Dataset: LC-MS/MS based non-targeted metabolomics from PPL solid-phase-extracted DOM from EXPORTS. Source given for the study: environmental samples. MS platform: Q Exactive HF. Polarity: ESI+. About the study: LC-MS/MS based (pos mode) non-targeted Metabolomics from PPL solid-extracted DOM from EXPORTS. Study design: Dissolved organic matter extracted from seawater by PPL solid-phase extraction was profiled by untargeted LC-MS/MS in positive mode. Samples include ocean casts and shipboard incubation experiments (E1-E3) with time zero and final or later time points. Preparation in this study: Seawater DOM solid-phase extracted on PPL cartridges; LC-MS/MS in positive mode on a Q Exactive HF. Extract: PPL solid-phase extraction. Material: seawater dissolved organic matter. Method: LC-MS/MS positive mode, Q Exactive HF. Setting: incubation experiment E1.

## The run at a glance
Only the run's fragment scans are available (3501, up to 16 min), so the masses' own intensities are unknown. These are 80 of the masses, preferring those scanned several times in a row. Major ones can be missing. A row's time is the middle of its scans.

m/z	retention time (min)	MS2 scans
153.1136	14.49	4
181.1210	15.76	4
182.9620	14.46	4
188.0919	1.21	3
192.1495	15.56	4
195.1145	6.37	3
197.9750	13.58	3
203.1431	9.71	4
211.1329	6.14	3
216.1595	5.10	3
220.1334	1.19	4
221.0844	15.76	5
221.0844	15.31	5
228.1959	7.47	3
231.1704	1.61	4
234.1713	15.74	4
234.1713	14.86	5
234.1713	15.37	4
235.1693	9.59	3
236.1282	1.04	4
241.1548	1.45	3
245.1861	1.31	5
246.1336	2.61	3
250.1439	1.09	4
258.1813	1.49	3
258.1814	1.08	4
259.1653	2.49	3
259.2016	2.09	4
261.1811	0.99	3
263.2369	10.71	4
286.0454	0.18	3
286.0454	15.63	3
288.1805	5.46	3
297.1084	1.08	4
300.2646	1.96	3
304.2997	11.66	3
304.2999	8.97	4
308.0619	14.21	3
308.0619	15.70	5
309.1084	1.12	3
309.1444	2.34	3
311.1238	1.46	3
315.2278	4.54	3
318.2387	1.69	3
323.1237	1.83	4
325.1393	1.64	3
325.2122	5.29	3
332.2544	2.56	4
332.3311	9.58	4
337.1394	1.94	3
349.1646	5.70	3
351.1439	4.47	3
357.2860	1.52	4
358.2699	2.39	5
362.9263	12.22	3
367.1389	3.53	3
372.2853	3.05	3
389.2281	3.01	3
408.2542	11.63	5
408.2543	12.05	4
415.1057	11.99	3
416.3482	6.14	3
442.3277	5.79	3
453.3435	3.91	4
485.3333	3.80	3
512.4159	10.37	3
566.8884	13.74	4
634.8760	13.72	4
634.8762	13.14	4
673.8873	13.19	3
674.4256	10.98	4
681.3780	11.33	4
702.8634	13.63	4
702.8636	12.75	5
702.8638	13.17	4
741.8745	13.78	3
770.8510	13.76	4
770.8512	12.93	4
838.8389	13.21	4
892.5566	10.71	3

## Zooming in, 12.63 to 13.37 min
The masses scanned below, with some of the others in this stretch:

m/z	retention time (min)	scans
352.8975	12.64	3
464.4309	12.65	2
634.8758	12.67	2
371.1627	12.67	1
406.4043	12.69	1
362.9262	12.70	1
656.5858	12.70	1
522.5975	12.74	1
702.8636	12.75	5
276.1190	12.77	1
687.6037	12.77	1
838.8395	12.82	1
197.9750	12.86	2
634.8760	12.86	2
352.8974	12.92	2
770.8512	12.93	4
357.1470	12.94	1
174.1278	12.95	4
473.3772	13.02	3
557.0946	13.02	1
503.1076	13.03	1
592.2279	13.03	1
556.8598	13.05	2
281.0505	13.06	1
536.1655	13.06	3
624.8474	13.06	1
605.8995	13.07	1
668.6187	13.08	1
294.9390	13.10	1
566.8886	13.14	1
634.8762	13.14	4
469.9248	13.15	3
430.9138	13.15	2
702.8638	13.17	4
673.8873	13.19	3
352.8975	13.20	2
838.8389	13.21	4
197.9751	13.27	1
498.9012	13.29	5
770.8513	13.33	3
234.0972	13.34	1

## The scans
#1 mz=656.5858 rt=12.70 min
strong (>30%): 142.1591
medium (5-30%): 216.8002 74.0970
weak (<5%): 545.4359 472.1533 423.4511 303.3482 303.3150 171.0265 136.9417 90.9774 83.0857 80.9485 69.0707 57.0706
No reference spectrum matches. Formula: undetermined. Fragments with one fitting formula: 142.1591 C9H20N+, 74.0970 C4H12N+.

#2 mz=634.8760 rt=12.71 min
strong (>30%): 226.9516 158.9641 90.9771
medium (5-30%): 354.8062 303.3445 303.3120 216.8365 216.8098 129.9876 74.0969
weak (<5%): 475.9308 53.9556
Likely salt cluster ion. (p = 0.80)

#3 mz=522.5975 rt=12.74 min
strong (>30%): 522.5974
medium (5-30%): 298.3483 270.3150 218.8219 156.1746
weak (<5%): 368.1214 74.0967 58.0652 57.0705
Tentative composition C36H76N+. (p = 0.69).
Peak formulas, by exact mass:
- 57.0705 = C4H9+
- 58.0652 = C3H8N+
- 74.0967 = C4H12N+
- 156.1746 = C10H22N+
- 298.3483 = C20H44N+
- 522.5974 = C36H76N+ precursor

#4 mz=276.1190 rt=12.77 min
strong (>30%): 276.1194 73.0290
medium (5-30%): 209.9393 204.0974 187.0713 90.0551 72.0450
Composition C10H18N3O6+; not identified further. (p = 0.96).
Peak formulas, by exact mass:
- 72.0450 = C3H6NO+
- 73.0290 = C3H5O2+
- 90.0551 = C3H8NO2+
- 187.0713 = C7H11N2O4+ (loss of C3H7NO2)
- 276.1194 = C10H18N3O6+ precursor

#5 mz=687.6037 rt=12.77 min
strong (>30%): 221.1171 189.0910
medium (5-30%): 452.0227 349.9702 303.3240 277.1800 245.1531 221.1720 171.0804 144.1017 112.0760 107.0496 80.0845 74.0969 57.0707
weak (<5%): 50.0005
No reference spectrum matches. Tentative formulas, best first: C43H79N2O4+ 0.33. Fragments with one fitting formula: 171.0804 C12H11O+, 112.0760 C6H10NO+, 107.0496 C7H7O+, 74.0969 C4H12N+.

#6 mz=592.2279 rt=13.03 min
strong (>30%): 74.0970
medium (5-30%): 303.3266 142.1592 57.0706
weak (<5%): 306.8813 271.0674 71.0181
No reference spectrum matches. Formula: undetermined. Fragments with one fitting formula: 142.1592 C9H20N+, 74.0970 C4H12N+.

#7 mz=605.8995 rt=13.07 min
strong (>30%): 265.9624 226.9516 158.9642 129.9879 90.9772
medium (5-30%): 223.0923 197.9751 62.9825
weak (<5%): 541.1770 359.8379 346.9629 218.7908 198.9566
Likely inorganic or metal-containing ion. (p = 0.80)

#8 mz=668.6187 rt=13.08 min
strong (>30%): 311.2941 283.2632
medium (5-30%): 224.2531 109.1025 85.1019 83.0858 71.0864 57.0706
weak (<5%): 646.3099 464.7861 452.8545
Composition C41H82NO5+; not identified further. (p = 0.98). Likely class: Glycerolipids.
Peak formulas, by exact mass:
- 57.0706 = C4H9+
- 71.0864 = C5H11+
- 83.0858 = C6H11+
- 85.1019 = C6H13+
- 283.2632 = C18H35O2+

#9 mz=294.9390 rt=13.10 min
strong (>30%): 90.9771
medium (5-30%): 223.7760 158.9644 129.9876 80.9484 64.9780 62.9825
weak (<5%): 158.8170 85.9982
Likely salt cluster ion. (p = 0.80)

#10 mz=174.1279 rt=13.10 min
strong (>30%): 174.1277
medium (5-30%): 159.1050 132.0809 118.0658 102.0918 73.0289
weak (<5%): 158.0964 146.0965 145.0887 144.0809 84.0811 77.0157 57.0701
Likely 2,2,4-Trimethyl-1,2-dihydroquinoline, CC1=CC(C)(C)Nc2ccccc21 (C12H15N, [M+H]+). (p = 0.76). Likely class: Quinolines and derivatives.
Structure candidates for C12H15N [M+H]+, most likely first:
- 2,2,4-Trimethyl-1,2-dihydroquinoline, CC1=CC(C)(C)Nc2ccccc21 (76%)
- something else (24%)
Peak formulas, by exact mass:
- 57.0701 = C4H9+
- 84.0811 = C5H10N+ (loss of C7H6)
- 118.0658 = C8H8N+ (loss of C4H8)
- 132.0809 = C9H10N+ (loss of C3H6)
- 144.0809 = C10H10N+ (loss of C2H6)
- 145.0887 = C10H11N+•
- 146.0965 = C10H12N+ (loss of C2H4)
- 158.0964 = C11H12N+ (loss of CH4)
- 159.1050 = C11H13N+•
- 174.1277 = C12H16N+ precursor

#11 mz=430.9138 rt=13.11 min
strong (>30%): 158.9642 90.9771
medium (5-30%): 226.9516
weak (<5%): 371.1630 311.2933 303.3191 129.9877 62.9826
Likely salt cluster ion. (p = 0.84)

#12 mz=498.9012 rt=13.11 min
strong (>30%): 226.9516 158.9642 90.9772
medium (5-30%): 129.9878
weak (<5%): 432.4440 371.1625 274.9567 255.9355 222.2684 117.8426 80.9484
Likely salt cluster ion. (p = 0.96)

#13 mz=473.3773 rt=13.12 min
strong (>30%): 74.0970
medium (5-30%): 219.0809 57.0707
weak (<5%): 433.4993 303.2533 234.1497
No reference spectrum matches. Tentative formulas, best first: C26H53N2O3S+ 0.25. Fragments with one fitting formula: 74.0970 C4H12N+.

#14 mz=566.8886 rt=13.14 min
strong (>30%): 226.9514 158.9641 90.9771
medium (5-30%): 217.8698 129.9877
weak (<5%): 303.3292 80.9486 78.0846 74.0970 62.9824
Likely salt cluster ion. (p = 0.80)

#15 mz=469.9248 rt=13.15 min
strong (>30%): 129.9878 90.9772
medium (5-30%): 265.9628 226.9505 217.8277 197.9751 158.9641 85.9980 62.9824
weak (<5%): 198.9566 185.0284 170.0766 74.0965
Likely inorganic or metal-containing ion. (p = 0.80)

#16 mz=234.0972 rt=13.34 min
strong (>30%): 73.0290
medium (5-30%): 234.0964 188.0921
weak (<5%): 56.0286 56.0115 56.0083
Ion C9H16NO6+, likely [M+H]+ of C9H15NO6; structure open. (p = 0.79).
Peak formulas, by exact mass:
- 73.0290 = C3H5O2+
- 188.0921 = C8H14NO4+ (loss of CH2O2)
- 234.0964 = C9H16NO6+ precursor

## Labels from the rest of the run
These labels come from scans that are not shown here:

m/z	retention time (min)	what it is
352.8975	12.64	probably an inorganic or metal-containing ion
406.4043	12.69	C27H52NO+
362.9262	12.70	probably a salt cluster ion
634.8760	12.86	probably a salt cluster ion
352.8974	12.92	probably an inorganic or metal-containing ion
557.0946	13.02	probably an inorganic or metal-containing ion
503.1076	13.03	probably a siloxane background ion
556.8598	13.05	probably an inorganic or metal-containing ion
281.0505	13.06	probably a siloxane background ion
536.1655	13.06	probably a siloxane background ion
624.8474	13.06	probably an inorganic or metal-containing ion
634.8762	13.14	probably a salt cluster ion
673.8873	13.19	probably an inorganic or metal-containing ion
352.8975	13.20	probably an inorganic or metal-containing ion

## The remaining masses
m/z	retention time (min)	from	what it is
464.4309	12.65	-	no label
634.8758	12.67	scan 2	probably a salt cluster ion
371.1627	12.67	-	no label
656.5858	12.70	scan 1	no label
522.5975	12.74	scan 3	tentatively C36H76N+
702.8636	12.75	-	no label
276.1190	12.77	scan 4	C10H18N3O6+
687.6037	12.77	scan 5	no label
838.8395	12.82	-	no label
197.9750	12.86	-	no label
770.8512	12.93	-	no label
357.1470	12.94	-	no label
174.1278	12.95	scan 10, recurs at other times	likely 2,2,4-Trimethyl-1,2-dihydroquinoline, C12H15N [M+H]+, usually a lab contaminant (perhaps background, or a peak's tail)
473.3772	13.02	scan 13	no label
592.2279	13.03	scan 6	no label
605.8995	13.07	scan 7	probably an inorganic or metal-containing ion
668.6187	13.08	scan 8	C41H82NO5+
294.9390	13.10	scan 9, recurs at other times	probably a salt cluster ion (perhaps background, or a peak's tail)
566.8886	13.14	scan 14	probably a salt cluster ion
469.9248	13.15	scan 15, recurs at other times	probably an inorganic or metal-containing ion (perhaps background, or a peak's tail)
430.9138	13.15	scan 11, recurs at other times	probably a salt cluster ion (perhaps background, or a peak's tail)
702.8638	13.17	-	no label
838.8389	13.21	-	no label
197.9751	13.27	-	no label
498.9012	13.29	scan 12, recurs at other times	probably a salt cluster ion (perhaps background, or a peak's tail)
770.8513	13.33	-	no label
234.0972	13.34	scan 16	probably C9H15NO6 [M+H]+